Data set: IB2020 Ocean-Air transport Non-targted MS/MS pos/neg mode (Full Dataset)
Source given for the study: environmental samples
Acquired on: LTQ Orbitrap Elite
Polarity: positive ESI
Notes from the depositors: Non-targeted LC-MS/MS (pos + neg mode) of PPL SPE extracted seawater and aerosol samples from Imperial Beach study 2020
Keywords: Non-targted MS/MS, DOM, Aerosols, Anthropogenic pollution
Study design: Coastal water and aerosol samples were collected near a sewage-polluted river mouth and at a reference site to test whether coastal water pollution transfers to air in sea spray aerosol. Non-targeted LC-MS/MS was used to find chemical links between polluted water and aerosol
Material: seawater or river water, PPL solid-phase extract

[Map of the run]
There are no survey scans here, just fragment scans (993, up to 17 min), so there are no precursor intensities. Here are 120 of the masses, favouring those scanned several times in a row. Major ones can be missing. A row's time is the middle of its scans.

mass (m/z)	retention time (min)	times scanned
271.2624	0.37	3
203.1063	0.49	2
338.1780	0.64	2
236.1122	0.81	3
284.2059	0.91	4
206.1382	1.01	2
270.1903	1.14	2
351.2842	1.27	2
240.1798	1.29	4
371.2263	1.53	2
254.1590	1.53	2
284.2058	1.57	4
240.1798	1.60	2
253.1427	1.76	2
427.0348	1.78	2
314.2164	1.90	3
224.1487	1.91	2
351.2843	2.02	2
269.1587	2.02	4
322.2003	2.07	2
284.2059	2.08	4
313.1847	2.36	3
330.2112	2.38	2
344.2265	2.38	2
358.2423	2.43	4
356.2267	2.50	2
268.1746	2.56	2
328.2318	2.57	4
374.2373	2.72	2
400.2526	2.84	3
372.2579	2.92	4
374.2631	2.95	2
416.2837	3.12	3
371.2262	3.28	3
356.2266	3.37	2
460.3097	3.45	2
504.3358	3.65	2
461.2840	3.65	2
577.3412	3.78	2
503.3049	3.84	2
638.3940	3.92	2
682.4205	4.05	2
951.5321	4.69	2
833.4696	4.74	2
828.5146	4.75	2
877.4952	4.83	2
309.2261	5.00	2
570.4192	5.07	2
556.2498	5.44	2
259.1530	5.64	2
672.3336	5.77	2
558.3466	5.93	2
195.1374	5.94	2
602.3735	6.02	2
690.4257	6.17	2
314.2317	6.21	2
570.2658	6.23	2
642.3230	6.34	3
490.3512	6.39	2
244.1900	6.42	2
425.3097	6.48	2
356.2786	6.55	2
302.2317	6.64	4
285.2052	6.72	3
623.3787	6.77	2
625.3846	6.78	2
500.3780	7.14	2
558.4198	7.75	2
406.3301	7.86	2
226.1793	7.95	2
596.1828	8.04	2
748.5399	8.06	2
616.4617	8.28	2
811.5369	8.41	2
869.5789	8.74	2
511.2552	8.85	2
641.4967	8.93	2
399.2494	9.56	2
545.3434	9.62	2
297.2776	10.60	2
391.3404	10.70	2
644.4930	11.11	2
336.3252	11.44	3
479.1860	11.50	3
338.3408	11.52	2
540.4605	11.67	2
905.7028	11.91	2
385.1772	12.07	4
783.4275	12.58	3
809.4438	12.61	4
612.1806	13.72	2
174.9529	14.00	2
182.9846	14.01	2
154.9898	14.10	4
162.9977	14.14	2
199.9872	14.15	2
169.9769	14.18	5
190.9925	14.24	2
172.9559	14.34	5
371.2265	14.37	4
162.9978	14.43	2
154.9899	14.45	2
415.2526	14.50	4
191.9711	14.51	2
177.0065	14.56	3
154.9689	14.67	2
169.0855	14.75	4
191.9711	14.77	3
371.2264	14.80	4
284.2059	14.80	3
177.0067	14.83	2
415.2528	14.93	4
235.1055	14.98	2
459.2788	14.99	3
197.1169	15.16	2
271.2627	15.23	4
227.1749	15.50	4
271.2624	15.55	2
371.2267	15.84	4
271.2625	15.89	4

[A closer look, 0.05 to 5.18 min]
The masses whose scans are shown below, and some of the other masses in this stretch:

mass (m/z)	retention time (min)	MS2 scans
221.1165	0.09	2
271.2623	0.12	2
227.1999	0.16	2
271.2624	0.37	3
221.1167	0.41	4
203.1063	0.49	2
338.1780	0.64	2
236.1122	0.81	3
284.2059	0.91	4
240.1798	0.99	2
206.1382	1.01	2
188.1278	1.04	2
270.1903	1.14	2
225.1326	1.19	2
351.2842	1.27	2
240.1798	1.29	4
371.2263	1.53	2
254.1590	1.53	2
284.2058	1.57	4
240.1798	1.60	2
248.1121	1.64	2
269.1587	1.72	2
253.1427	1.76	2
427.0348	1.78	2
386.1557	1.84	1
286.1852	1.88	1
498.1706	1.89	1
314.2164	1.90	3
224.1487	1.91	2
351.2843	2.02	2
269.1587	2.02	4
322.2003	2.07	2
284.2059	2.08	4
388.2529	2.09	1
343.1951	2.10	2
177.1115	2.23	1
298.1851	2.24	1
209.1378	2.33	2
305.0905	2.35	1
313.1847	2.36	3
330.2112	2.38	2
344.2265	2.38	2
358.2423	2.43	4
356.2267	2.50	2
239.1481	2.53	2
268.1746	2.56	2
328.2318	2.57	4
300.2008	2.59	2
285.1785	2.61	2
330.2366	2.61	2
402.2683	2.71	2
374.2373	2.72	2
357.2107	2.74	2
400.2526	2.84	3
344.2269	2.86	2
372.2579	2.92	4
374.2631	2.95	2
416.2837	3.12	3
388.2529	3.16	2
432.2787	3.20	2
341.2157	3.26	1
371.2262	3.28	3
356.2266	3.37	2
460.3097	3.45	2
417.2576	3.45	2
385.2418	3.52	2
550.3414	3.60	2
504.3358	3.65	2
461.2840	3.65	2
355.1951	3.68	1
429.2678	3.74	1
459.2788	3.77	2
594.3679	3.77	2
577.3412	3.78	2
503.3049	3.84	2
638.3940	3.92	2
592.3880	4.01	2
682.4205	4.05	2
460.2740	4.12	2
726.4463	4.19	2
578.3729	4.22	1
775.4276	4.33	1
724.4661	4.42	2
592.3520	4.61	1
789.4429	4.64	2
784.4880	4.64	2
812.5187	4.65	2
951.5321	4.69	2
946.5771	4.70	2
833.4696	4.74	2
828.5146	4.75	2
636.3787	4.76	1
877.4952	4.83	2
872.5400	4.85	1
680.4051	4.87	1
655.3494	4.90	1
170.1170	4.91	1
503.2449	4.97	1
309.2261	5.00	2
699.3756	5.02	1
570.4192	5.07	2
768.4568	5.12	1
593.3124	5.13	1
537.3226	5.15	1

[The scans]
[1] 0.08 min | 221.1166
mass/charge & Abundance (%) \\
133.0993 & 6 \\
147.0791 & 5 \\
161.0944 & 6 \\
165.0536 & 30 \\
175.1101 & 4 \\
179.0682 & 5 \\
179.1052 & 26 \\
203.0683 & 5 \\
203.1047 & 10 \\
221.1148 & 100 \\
Composition C13H17O3+; not identified further.
Peak assignments: 133.0993 = C10H13+ | 147.0791 = C10H11O+ | 161.0944 = C11H13O+ | 165.0536 = C9H9O3+ | 175.1101 = C12H15O+ | 179.0682 = C10H11O3+ | 179.1052 = C11H15O2+ | 203.1047 = C13H15O2+ | 221.1148 = C13H17O3+ (precursor)

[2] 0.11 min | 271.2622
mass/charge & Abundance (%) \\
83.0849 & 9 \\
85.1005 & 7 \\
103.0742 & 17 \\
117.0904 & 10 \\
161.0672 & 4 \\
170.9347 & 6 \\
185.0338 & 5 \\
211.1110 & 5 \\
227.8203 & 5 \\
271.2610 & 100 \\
Likely formula C17H34O2 ([M+H]+, ion C17H35O2+).
Peak assignments: 83.0849 = C6H11+ | 85.1005 = C6H13+ | 103.0742 = C5H11O2+ | 117.0904 = C6H13O2+ | 271.2610 = C17H35O2+ (precursor)
Chance of each structure for C17H34O2 [M+H]+: Ethyl pentadecanoate, CCCCCCCCCCCCCCC(=O)OCC (34%) | Methyl hexadecanoate, CCCCCCCCCCCCCCCC(=O)OC (13%) | none of these (53%)

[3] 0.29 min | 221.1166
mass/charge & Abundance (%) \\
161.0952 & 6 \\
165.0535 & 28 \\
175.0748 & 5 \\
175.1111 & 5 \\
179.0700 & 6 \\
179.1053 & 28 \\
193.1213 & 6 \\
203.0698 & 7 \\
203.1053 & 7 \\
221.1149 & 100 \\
Composition C13H17O3+; not identified further.
Peak assignments: 161.0952 = C11H13O+ | 165.0535 = C9H9O3+ | 175.0748 = C11H11O2+ | 175.1111 = C12H15O+ | 179.0700 = C10H11O3+ | 179.1053 = C11H15O2+ | 193.1213 = C12H17O2+ | 203.1053 = C13H15O2+ | 221.1149 = C13H17O3+ (precursor)

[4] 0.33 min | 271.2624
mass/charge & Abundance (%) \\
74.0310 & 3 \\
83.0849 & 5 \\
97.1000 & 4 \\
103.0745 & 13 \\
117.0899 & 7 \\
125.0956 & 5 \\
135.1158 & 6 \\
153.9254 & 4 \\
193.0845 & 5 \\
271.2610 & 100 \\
[M+H]+ of C17H34O2: Methyl hexadecanoate, CCCCCCCCCCCCCCCC(=O)OC, or an isomer much like it. Likely class: Fatty Acyls.
Peak assignments: 83.0849 = C6H11+ | 97.1000 = C7H13+ | 103.0745 = C5H11O2+ | 117.0899 = C6H13O2+ | 125.0956 = C8H13O+ | 135.1158 = C10H15+ | 271.2610 = C17H35O2+ (precursor)

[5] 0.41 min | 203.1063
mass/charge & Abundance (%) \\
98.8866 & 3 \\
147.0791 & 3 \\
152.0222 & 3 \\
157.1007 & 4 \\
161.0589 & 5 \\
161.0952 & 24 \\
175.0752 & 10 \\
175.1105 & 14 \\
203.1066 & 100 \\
Composition C13H15O2+; not identified further.
Peak assignments: 147.0791 = C10H11O+ | 157.1007 = C12H13+ | 161.0589 = C10H9O2+ | 161.0952 = C11H13O+ | 175.1105 = C12H15O+ | 203.1066 = C13H15O2+ (precursor)

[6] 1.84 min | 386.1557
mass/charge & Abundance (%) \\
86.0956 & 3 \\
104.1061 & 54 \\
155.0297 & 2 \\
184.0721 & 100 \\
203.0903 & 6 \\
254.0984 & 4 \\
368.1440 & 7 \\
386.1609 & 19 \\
Tentatively the lipid LPC 6:1;O2 (C14H28NO9P, [M+H]+).
Peak assignments: 104.1061 = C5H14NO+ | 184.0721 = C5H15NO4P+ | 203.0903 = C9H15O5+ | 368.1440 = C14H27NO8P+

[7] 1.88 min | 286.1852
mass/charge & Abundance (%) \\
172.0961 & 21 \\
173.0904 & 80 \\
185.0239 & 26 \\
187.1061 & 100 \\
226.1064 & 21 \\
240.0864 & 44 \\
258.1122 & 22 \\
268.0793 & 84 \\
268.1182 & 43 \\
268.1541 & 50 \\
Best ion formula, uncertain: C11H28NO7+. This ion alone may not settle the call.

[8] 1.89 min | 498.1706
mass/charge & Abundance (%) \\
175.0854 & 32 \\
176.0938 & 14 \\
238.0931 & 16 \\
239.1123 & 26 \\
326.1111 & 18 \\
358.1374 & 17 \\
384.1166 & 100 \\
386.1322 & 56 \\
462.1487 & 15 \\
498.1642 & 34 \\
Reads as calcium adduct ion (CaC17H34N2O12+).

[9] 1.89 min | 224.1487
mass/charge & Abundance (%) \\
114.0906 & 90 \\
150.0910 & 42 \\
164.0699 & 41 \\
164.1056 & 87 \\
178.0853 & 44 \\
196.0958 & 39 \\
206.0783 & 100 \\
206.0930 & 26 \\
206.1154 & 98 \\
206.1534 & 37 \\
By mass alone: 164.1056 C10H14NO+.

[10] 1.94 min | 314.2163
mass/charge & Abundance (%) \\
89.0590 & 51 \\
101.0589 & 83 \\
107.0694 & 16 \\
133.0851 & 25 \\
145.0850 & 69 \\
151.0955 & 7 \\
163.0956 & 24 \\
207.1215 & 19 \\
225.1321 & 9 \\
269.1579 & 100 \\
Likely formula C13H28O7 ([M+NH4]+, ion C13H32NO7+).
Peak assignments: 89.0590 = C4H9O2+ | 101.0589 = C5H9O2+ | 107.0694 = C4H11O3+ | 133.0851 = C6H13O3+ | 145.0850 = C7H13O3+ | 151.0955 = C6H15O4+ | 163.0956 = C7H15O4+ | 225.1321 = C9H21O6+ | 269.1579 = C11H25O7+

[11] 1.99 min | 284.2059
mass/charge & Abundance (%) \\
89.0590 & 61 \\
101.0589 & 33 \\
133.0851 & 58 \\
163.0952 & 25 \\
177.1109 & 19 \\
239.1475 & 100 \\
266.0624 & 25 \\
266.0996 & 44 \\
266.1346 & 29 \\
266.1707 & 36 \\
Best ion formula, uncertain: C12H30NO6+.
Peak assignments: 89.0590 = C4H9O2+ | 101.0589 = C5H9O2+ | 133.0851 = C6H13O3+ | 239.1475 = C10H23O6+

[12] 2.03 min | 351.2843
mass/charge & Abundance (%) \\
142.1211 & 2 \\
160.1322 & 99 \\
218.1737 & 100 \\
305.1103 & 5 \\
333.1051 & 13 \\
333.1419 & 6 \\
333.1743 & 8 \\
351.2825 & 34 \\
Candidate ion formulas, none certain: C17H39N2O5+, score 0.13. By mass alone: 160.1322 C8H18NO2+.

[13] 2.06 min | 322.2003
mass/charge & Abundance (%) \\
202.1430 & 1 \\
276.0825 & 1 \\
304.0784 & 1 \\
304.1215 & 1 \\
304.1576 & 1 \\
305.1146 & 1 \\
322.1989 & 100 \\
Best ion formula, uncertain: C18H28NO4+. This scan alone may not settle the call.

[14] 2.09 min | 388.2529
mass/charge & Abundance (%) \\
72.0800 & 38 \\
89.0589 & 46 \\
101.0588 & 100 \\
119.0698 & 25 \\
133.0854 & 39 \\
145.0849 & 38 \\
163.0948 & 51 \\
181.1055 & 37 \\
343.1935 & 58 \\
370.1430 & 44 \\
Best ion formula, uncertain: C16H38NO9+.
Peak assignments: 89.0589 = C4H9O2+ | 101.0588 = C5H9O2+ | 119.0698 = C5H11O3+ | 133.0854 = C6H13O3+ | 145.0849 = C7H13O3+ | 163.0948 = C7H15O4+ | 181.1055 = C7H17O5+ | 343.1935 = C14H31O9+

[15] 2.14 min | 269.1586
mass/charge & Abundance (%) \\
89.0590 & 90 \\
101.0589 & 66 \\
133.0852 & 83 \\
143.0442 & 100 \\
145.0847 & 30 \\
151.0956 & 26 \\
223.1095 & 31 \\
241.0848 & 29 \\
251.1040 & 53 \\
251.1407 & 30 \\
By mass alone: 151.0956 C6H15O4+, 143.0442 C5H7N2O3+, 133.0852 C6H13O3+, 89.0590 C4H9O2+. Commonly read as 133.0852 (polyethylene glycol unit), 89.0590 (polyethylene glycol unit), though other structures fit.

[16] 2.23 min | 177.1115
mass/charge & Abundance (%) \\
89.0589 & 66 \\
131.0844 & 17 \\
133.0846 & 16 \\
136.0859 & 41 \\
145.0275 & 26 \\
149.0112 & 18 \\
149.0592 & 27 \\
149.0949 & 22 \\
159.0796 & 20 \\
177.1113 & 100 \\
Composition C8H17O4+; not identified further.

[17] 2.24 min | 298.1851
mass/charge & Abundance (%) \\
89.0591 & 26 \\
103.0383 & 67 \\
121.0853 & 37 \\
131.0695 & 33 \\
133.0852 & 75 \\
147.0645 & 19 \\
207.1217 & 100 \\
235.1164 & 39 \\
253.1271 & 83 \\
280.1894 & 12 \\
Likely formula C12H24O7 ([M+NH4]+, ion C12H28NO7+).
Peak assignments: 89.0591 = C4H9O2+ | 103.0383 = C4H7O3+ | 121.0853 = C5H13O3+ | 131.0695 = C6H11O3+ | 133.0852 = C6H13O3+ | 147.0645 = C6H11O4+ | 207.1217 = C9H19O5+ | 235.1164 = C10H19O6+ | 253.1271 = C10H21O7+
Chance of each structure for C12H24O7 [M+NH4]+: CCOC(=O)COCCOCCOCCOCCO (26%) | none of these (74%)

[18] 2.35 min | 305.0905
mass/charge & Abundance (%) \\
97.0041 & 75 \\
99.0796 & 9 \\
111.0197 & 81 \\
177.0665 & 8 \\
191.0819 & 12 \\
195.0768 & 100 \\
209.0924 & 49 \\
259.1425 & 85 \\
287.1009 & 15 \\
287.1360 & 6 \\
Best ion formula, uncertain: C9H23O7P2+. Likely class: Organic phosphonic acids and derivatives.
Peak assignments: 97.0041 = CH6O3P+ | 99.0796 = C6H11O+ | 111.0197 = C2H8O3P+ | 177.0665 = C7H14O3P+ | 191.0819 = C8H16O3P+ | 195.0768 = C7H16O4P+ | 209.0924 = C8H18O4P+

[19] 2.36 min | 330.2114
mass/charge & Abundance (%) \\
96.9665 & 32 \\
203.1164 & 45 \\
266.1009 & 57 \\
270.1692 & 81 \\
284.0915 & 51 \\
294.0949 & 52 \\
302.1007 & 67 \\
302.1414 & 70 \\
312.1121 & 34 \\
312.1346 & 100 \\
Best ion formula, uncertain: C13H32NO8+. This ion alone may not settle the call.

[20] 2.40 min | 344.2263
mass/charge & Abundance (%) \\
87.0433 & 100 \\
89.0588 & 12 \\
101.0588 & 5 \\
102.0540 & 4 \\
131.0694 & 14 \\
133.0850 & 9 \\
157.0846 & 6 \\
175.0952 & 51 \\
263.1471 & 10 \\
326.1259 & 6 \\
Likely heptaethylene glycol, OCCOCCOCCOCCOCCOCCOCCO (C14H30O8, [M+NH4]+). Likely class: Organooxygen compounds.
Peak assignments: 87.0433 = C4H7O2+ | 89.0588 = C4H9O2+ | 101.0588 = C5H9O2+ | 131.0694 = C6H11O3+ | 133.0850 = C6H13O3+ | 157.0846 = C8H13O3+ | 175.0952 = C8H15O4+ | 263.1471 = C12H23O6+
Chance of each structure for C14H30O8 [M+NH4]+: heptaethylene glycol, OCCOCCOCCOCCOCCOCCOCCO (78%) | none of these (22%)

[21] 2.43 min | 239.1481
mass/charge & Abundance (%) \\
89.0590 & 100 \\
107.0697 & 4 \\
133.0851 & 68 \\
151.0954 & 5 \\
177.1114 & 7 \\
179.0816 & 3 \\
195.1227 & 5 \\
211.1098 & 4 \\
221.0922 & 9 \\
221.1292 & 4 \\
Likely pentaethylene glycol, OCCOCCOCCOCCOCCO (C10H22O6, [M+H]+). Likely class: Organooxygen compounds.
Peak assignments: 89.0590 = C4H9O2+ | 133.0851 = C6H13O3+ | 151.0954 = C6H15O4+ | 177.1114 = C8H17O4+
Chance of each structure for C10H22O6 [M+H]+: pentaethylene glycol, OCCOCCOCCOCCOCCO (82%) | none of these (18%)

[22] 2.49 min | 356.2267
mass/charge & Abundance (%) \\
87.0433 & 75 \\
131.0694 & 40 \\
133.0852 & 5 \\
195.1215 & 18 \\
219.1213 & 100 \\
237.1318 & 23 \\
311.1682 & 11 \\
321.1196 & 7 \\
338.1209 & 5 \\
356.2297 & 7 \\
Likely formula C15H30O8 ([M+NH4]+, ion C15H34NO8+).
Peak assignments: 87.0433 = C4H7O2+ | 131.0694 = C6H11O3+ | 133.0852 = C6H13O3+ | 195.1215 = C8H19O5+ | 237.1318 = C10H21O6+ | 311.1682 = C13H27O8+ | 356.2297 = C15H34NO8+ (precursor)
Chance of each structure for C15H30O8 [M+NH4]+: COCCOCCOCCOCCOCCOCCC(=O)OC (16%) | none of these (84%)

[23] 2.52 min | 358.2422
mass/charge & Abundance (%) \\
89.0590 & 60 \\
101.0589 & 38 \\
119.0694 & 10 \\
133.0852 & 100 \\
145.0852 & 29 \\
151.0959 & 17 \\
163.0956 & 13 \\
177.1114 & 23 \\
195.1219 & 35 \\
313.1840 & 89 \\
Likely formula C15H32O8 ([M+NH4]+, ion C15H36NO8+).
Peak assignments: 89.0590 = C4H9O2+ | 101.0589 = C5H9O2+ | 119.0694 = C5H11O3+ | 133.0852 = C6H13O3+ | 145.0852 = C7H13O3+ | 151.0959 = C6H15O4+ | 163.0956 = C7H15O4+ | 177.1114 = C8H17O4+ | 195.1219 = C8H19O5+ | 313.1840 = C13H29O8+

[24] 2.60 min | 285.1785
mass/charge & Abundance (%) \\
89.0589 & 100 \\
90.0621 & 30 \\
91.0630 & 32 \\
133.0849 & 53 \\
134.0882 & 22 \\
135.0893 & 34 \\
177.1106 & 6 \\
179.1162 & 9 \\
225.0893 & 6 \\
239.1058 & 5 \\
By mass alone: 133.0849 C6H13O3+, 89.0589 C4H9O2+. Commonly read as 133.0849 (polyethylene glycol unit), 89.0589 (polyethylene glycol unit), though other structures fit.

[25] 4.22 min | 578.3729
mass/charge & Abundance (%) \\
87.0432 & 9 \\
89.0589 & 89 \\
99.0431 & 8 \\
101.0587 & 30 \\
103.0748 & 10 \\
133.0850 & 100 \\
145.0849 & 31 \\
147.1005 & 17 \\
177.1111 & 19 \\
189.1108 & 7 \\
Likely formula C25H52O13 ([M+NH4]+, ion C25H56NO13+).
Peak assignments: 87.0432 = C4H7O2+ | 89.0589 = C4H9O2+ | 99.0431 = C5H7O2+ | 101.0587 = C5H9O2+ | 103.0748 = C5H11O2+ | 133.0850 = C6H13O3+ | 145.0849 = C7H13O3+ | 147.1005 = C7H15O3+ | 177.1111 = C8H17O4+ | 189.1108 = C9H17O4+
Chance of each structure for C25H52O13 [M+NH4]+: COCCOCCOCCOCCOCCOCCOCCOCCOCCOCCOCCOCCO (19%) | CC(O)COCCOCCOCCOCCOCCOCCOCCOCCOCCOCCOCCO (11%) | none of these (70%)

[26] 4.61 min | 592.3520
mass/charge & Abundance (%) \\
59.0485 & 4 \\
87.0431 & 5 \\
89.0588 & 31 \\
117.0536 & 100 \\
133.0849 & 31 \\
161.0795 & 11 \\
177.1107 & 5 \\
Likely COC(=O)COCCOCCOCCOCCOCCOCCOCCOCCOCCOCCOCCO (C25H50O14, [M+NH4]+). Likely class: Carboxylic acids and derivatives.
Peak assignments: 87.0431 = C4H7O2+ | 89.0588 = C4H9O2+ | 117.0536 = C5H9O3+ | 133.0849 = C6H13O3+ | 161.0795 = C7H13O4+ | 177.1107 = C8H17O4+
Chance of each structure for C25H50O14 [M+NH4]+: COC(=O)COCCOCCOCCOCCOCCOCCOCCOCCOCCOCCOCCO (74%) | none of these (26%)

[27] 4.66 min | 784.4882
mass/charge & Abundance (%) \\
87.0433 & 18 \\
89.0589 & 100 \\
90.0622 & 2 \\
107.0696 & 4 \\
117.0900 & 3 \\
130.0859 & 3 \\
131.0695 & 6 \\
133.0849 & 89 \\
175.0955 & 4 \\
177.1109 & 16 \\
Likely HO-PEG17-OH, OCCOCCOCCOCCOCCOCCOCCOCCOCCOCCOCCOCCOCCOCCOCCOCCOCCO (C34H70O18, [M+NH4]+). Likely class: Organooxygen compounds.
Peak assignments: 87.0433 = C4H7O2+ | 89.0589 = C4H9O2+ | 131.0695 = C6H11O3+ | 133.0849 = C6H13O3+ | 177.1109 = C8H17O4+
Chance of each structure for C34H70O18 [M+NH4]+: HO-PEG17-OH, OCCOCCOCCOCCOCCOCCOCCOCCOCCOCCOCCOCCOCCOCCOCCOCCOCCO (87%) | none of these (13%)

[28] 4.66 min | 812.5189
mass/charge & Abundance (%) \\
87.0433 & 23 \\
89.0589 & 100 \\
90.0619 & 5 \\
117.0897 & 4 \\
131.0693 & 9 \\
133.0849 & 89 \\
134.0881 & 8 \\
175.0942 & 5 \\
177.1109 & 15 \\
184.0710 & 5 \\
Likely formula C36H74O18 ([M+NH4]+, ion C36H78NO18+). Likely class: Organooxygen compounds.
Peak assignments: 87.0433 = C4H7O2+ | 89.0589 = C4H9O2+ | 117.0897 = C6H13O2+ | 131.0693 = C6H11O3+ | 133.0849 = C6H13O3+ | 177.1109 = C8H17O4+

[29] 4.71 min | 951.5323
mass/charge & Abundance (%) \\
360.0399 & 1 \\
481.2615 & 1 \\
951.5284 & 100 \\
Best ion formula, uncertain: C41H84NaO22+. This ion alone may not settle the call.
Peak assignments: 481.2615 = C22H41O11+ | 951.5284 = C41H84NaO22+ (precursor)

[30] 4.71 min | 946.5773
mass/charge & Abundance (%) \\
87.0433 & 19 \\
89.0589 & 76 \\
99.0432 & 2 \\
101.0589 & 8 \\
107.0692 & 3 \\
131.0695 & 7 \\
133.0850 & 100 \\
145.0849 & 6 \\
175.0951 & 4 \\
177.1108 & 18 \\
Likely formula C41H84O22 ([M+NH4]+, ion C41H88NO22+).
Peak assignments: 87.0433 = C4H7O2+ | 89.0589 = C4H9O2+ | 101.0589 = C5H9O2+ | 131.0695 = C6H11O3+ | 133.0850 = C6H13O3+ | 145.0849 = C7H13O3+ | 177.1108 = C8H17O4+

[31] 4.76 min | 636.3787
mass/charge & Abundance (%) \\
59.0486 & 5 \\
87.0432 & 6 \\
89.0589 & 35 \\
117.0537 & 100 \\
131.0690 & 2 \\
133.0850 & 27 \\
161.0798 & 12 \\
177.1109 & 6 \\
Likely COC(=O)COCCOCCOCCOCCOCCOCCOCCOCCOCCOCCOCCOCCO (C27H54O15, [M+NH4]+). Likely class: Carboxylic acids and derivatives.
Peak assignments: 59.0486 = C3H7O+ | 87.0432 = C4H7O2+ | 89.0589 = C4H9O2+ | 117.0537 = C5H9O3+ | 133.0850 = C6H13O3+ | 161.0798 = C7H13O4+ | 177.1109 = C8H17O4+
Chance of each structure for C27H54O15 [M+NH4]+: COC(=O)COCCOCCOCCOCCOCCOCCOCCOCCOCCOCCOCCOCCO (74%) | O=C(O)CCOCCOCCOCCOCCOCCOCCOCCOCCOCCOCCOCCOCCO (6%) | none of these (20%)

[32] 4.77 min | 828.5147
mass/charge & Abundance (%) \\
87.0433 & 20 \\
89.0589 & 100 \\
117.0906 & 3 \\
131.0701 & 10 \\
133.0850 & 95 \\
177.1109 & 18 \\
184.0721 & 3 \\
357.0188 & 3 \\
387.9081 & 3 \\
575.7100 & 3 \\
[M+NH4]+ of C36H74O19; best candidate, uncertain: OCCOCCOCCOCCOCCOCCOCCOCCOCCOCCOCCOCCOCCOCCOCCOCCOCCOCCO. Likely class: Organooxygen compounds.
Peak assignments: 87.0433 = C4H7O2+ | 89.0589 = C4H9O2+ | 131.0701 = C6H11O3+ | 133.0850 = C6H13O3+ | 177.1109 = C8H17O4+
Chance of each structure for C36H74O19 [M+NH4]+: OCCOCCOCCOCCOCCOCCOCCOCCOCCOCCOCCOCCOCCOCCOCCOCCOCCOCCO (69%) | none of these (31%)

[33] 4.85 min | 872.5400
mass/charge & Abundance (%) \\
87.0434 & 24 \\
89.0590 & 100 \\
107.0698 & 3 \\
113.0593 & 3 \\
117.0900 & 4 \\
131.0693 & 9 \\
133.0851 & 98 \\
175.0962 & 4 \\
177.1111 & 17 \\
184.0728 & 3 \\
Likely OCCOCCOCCOCCOCCOCCOCCOCCOCCOCCOCCOCCOCCOCCOCCOCCOCCOCCOCCO (C38H78O20, [M+NH4]+).
Peak assignments: 87.0434 = C4H7O2+ | 89.0590 = C4H9O2+ | 117.0900 = C6H13O2+ | 131.0693 = C6H11O3+ | 133.0851 = C6H13O3+ | 175.0962 = C8H15O4+ | 177.1111 = C8H17O4+
Chance of each structure for C38H78O20 [M+NH4]+: OCCOCCOCCOCCOCCOCCOCCOCCOCCOCCOCCOCCOCCOCCOCCOCCOCCOCCOCCO (73%) | none of these (27%)

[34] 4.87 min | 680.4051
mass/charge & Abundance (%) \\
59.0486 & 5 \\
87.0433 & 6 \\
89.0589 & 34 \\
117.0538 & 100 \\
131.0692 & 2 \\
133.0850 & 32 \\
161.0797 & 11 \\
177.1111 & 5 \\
[M+NH4]+ of C29H58O16; best candidate, uncertain: COC(=O)COCCOCCOCCOCCOCCOCCOCCOCCOCCOCCOCCOCCOCCO. Likely class: Carboxylic acids and derivatives.
Peak assignments: 59.0486 = C3H7O+ | 87.0433 = C4H7O2+ | 89.0589 = C4H9O2+ | 117.0538 = C5H9O3+ | 133.0850 = C6H13O3+ | 161.0797 = C7H13O4+ | 177.1111 = C8H17O4+
Chance of each structure for C29H58O16 [M+NH4]+: COC(=O)COCCOCCOCCOCCOCCOCCOCCOCCOCCOCCOCCOCCOCCO (69%) | O=C(O)CCOCCOCCOCCOCCOCCOCCOCCOCCOCCOCCOCCOCCOCCO (3%) | none of these (28%)

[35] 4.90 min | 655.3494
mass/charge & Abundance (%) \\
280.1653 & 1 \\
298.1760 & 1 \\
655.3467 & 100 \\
[M+Na]+ of C28H56O15; best candidate, uncertain: CC(=O)OCCOCCOCCOCCOCCOCCOCCOCCOCCOCCOCCOCCOCCO. This ion alone may not settle the call.
Peak assignments: 280.1653 = C16H24O4+• | 298.1760 = C16H26O5+• | 655.3467 = C28H56NaO15+ (precursor)

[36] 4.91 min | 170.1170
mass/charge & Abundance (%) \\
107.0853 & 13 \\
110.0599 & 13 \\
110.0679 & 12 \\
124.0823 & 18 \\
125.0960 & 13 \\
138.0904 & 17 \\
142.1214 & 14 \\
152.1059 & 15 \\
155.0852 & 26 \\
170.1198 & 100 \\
Composition C9H16NO2+; not identified further. Possibly formed in the source.
Peak assignments: 107.0853 = C8H11+ | 110.0599 = C6H8NO+ | 125.0960 = C8H13O+ | 138.0904 = C8H12NO+ | 142.1214 = C8H16NO+ | 152.1059 = C9H14NO+

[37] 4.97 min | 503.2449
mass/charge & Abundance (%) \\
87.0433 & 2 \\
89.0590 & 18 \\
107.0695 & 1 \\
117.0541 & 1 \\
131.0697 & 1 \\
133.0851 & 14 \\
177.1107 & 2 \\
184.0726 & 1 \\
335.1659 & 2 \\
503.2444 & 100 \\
By mass alone: 133.0851 C6H13O3+, 107.0695 C4H11O3+, 89.0590 C4H9O2+, 87.0433 C4H7O2+. Commonly read as 133.0851 (polyethylene glycol unit), 89.0590 (polyethylene glycol unit), though other structures fit.

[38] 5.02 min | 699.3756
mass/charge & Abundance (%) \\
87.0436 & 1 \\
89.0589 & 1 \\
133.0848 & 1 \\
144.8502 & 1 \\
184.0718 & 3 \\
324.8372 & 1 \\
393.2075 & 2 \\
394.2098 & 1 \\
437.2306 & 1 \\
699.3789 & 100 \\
By mass alone: 133.0848 C6H13O3+, 89.0589 C4H9O2+, 87.0436 C4H7O2+. Commonly read as 133.0848 (polyethylene glycol unit), 89.0589 (polyethylene glycol unit), though other structures fit.

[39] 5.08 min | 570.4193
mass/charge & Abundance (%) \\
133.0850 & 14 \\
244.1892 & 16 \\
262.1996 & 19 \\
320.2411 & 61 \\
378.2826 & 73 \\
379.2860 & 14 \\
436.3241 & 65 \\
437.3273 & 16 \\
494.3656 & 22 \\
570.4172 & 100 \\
Likely formula C28H59NO10 ([M+H]+, ion C28H60NO10+). Likely class: Organooxygen compounds.
Peak assignments: 133.0850 = C6H13O3+ | 244.1892 = C13H26NO3+ | 262.1996 = C13H28NO4+ | 320.2411 = C16H34NO5+ | 378.2826 = C19H40NO6+ | 436.3241 = C22H46NO7+ | 494.3656 = C25H52NO8+ | 570.4172 = C28H60NO10+ (precursor)

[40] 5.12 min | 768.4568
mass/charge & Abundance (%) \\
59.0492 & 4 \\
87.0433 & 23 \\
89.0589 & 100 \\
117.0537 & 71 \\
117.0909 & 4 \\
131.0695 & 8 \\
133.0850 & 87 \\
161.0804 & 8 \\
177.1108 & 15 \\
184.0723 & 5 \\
[M+NH4]+ of C33H66O18; best candidate, uncertain: COC(=O)COCCOCCOCCOCCOCCOCCOCCOCCOCCOCCOCCOCCOCCOCCOCCO.
Peak assignments: 87.0433 = C4H7O2+ | 89.0589 = C4H9O2+ | 117.0537 = C5H9O3+ | 131.0695 = C6H11O3+ | 133.0850 = C6H13O3+ | 161.0804 = C7H13O4+ | 177.1108 = C8H17O4+
Chance of each structure for C33H66O18 [M+NH4]+: COC(=O)COCCOCCOCCOCCOCCOCCOCCOCCOCCOCCOCCOCCOCCOCCOCCO (51%) | O=C(O)CCOCCOCCOCCOCCOCCOCCOCCOCCOCCOCCOCCOCCOCCOCCOCCO (9%) | none of these (40%)

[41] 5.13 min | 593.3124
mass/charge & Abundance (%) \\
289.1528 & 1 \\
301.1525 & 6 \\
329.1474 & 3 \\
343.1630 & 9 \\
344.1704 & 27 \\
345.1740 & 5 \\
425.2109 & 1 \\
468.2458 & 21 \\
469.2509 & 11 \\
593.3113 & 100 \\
Composition C26H50NaO13+; not identified further. This ion alone may not settle the call.

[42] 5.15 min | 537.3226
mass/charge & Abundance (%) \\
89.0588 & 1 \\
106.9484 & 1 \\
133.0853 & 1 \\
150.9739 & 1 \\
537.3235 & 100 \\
Likely formula C24H50O11 ([M+Na]+, ion C24H50NaO11+). Likely class: Organooxygen compounds. This ion alone may not settle the call.
Peak assignments: 89.0588 = C4H9O2+ | 133.0853 = C6H13O3+ | 537.3235 = C24H50NaO11+ (precursor)

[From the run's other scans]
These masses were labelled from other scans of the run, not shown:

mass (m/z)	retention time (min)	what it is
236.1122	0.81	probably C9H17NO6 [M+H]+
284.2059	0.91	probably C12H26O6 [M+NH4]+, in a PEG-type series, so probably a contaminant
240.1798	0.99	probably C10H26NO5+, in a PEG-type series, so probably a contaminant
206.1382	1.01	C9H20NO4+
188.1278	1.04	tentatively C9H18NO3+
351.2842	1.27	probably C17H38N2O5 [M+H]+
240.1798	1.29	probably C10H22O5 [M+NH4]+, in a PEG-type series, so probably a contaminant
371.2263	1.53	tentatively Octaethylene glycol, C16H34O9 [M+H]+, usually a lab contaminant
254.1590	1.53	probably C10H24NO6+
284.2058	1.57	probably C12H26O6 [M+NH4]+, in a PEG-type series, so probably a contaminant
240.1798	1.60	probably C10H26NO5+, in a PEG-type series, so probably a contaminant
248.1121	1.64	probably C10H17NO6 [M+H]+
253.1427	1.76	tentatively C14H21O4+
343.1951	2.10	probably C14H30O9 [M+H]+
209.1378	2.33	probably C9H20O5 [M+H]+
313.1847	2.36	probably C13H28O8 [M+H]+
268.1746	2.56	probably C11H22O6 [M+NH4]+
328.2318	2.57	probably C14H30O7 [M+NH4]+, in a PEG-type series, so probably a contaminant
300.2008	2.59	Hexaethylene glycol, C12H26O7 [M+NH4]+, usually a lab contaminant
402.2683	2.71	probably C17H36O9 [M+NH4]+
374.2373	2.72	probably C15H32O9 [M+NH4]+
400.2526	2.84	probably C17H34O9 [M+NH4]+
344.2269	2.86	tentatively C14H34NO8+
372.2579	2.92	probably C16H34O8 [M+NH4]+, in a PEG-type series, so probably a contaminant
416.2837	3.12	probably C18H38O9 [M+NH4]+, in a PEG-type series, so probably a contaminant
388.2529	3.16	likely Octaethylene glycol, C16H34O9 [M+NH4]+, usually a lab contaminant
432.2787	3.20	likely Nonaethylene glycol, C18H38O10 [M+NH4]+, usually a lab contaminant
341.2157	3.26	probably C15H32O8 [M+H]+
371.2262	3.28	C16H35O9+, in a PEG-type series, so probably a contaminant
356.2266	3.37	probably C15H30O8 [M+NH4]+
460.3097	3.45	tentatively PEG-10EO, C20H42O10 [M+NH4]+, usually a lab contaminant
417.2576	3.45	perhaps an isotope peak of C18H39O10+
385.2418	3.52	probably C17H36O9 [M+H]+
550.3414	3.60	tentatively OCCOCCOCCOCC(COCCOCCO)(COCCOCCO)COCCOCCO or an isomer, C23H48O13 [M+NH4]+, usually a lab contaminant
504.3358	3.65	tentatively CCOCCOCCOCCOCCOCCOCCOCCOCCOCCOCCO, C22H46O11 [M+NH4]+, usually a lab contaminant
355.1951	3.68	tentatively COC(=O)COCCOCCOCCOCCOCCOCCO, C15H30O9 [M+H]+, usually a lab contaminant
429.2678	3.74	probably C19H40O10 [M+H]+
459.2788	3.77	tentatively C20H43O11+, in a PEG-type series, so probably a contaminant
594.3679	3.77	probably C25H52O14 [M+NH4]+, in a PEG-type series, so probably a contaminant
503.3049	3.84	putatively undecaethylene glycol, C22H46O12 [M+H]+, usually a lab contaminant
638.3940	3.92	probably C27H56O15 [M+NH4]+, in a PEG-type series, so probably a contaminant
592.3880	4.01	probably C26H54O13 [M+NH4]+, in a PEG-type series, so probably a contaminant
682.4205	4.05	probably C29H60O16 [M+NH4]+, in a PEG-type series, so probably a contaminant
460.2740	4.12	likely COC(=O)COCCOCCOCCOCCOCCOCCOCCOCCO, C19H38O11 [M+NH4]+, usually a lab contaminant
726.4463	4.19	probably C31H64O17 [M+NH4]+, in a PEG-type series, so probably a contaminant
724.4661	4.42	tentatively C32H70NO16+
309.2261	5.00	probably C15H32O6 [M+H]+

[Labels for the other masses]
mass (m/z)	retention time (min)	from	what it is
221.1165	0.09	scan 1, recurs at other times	C13H17O3+ (perhaps background, or a peak's tail)
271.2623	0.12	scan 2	probably C17H34O2 [M+H]+
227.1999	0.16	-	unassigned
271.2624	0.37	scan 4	Methyl hexadecanoate or an isomer, C17H34O2 [M+H]+
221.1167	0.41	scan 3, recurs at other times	C13H17O3+ (perhaps background, or a peak's tail)
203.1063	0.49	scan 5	C13H15O2+
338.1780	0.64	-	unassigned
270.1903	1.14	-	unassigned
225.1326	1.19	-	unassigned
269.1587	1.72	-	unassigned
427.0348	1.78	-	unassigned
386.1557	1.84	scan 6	tentatively LPC 6:1;O2, C14H28NO9P [M+H]+
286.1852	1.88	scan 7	tentatively C11H28NO7+
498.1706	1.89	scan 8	probably a calcium adduct ion
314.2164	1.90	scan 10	probably C13H28O7 [M+NH4]+
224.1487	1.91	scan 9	unassigned
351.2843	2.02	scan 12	unassigned
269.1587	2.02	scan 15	unassigned
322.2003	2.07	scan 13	tentatively C18H28NO4+
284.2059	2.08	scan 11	tentatively C12H30NO6+, in a PEG-type series, so probably a contaminant
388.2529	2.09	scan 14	tentatively C16H38NO9+
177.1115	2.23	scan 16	probably C8H17O4+
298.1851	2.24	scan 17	probably C12H24O7 [M+NH4]+
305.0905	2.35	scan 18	tentatively C9H23O7P2+
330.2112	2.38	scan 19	tentatively C13H32NO8+
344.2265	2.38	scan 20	likely heptaethylene glycol, C14H30O8 [M+NH4]+, usually a lab contaminant
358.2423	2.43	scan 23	probably C15H32O8 [M+NH4]+
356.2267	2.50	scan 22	probably C15H30O8 [M+NH4]+
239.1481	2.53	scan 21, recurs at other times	likely pentaethylene glycol, C10H22O6 [M+H]+, usually a lab contaminant (perhaps background, or a peak's tail)
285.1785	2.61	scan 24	unassigned
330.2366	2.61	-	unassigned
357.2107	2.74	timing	probably [M+H]+ of the molecule that gives 374.2373 (C15H32O9)
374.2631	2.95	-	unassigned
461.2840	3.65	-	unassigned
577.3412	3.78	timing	probably [M+H]+ of the molecule that gives 594.3679 (C25H52O14), in a PEG-type series, so probably a contaminant
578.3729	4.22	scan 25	probably C25H52O13 [M+NH4]+
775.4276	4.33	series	probably an ethoxylated polymer, in a series with steps of C2H4O
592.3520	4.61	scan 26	likely COC(=O)COCCOCCOCCOCCOCCOCCOCCOCCOCCOCCOCCO, C25H50O14 [M+NH4]+, usually a lab contaminant
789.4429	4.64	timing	probably [M+Na]+ of the molecule that gives 784.4880 (likely HO-PEG17-OH), usually a lab contaminant
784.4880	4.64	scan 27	likely HO-PEG17-OH, C34H70O18 [M+NH4]+, usually a lab contaminant
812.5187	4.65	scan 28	probably C36H74O18 [M+NH4]+
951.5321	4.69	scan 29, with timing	probably [M+Na]+ of the molecule that gives 946.5771 (C41H84O22), in a PEG-type series, so probably a contaminant
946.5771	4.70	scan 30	probably C41H84O22 [M+NH4]+, in a PEG-type series, so probably a contaminant
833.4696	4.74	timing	probably [M+Na]+ of the molecule that gives 828.5146 (C36H74O19), usually a lab contaminant
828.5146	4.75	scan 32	tentatively OCCOCCOCCOCCOCCOCCOCCOCCOCCOCCOCCOCCOCCOCCOCCOCCOCCOCCO, C36H74O19 [M+NH4]+, usually a lab contaminant
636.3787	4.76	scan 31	likely COC(=O)COCCOCCOCCOCCOCCOCCOCCOCCOCCOCCOCCOCCO, C27H54O15 [M+NH4]+, usually a lab contaminant
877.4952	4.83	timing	probably [M+Na]+ of the molecule that gives 872.5400 (C38H78O20), usually a lab contaminant
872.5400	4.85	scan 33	likely OCCOCCOCCOCCOCCOCCOCCOCCOCCOCCOCCOCCOCCOCCOCCOCCOCCOCCOCCO, C38H78O20 [M+NH4]+, usually a lab contaminant
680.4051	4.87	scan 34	tentatively COC(=O)COCCOCCOCCOCCOCCOCCOCCOCCOCCOCCOCCOCCOCCO, C29H58O16 [M+NH4]+, usually a lab contaminant
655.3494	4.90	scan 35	tentatively CC(=O)OCCOCCOCCOCCOCCOCCOCCOCCOCCOCCOCCOCCOCCO, C28H56O15 [M+Na]+, usually a lab contaminant
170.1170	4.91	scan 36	C9H16NO2+
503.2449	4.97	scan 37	unassigned
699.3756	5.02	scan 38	unassigned
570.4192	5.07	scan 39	probably C28H59NO10 [M+H]+
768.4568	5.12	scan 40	tentatively COC(=O)COCCOCCOCCOCCOCCOCCOCCOCCOCCOCCOCCOCCOCCOCCOCCO, C33H66O18 [M+NH4]+, usually a lab contaminant
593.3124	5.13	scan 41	probably C26H50NaO13+
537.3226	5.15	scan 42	probably C24H50O11 [M+Na]+

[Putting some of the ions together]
- At 2.72 min, 2 masses probably come from one molecule, C15H32O9: 374.2373 [M+NH4]+ and 357.2107 [M+H]+.
- At 3.77 min, 2 masses probably come from one molecule, C25H52O14, in a PEG-type series, so probably a contaminant: 594.3679 [M+NH4]+ and 577.3412 [M+H]+.
- At 4.64 min, 2 masses probably come from one molecule, likely HO-PEG17-OH (C34H70O18), usually a lab contaminant: 784.4880 [M+NH4]+ and 789.4429 [M+Na]+.
- At 4.70 min, 2 masses probably come from one molecule, C41H84O22, in a PEG-type series, so probably a contaminant: 946.5771 [M+NH4]+ and 951.5321 [M+Na]+.
- At 4.75 min, 2 masses probably come from one molecule, tentatively OCCOCCOCCOCCOCCOCCOCCOCCOCCOCCOCCOCCOCCOCCOCCOCCOCCOCCO (C36H74O19), usually a lab contaminant: 828.5146 [M+NH4]+ and 833.4696 [M+Na]+.
- At 4.85 min, 2 masses probably come from one molecule, likely OCCOCCOCCOCCOCCOCCOCCOCCOCCOCCOCCOCCOCCOCCOCCOCCOCCOCCOCCO (C38H78O20), usually a lab contaminant: 872.5400 [M+NH4]+ and 877.4952 [M+Na]+.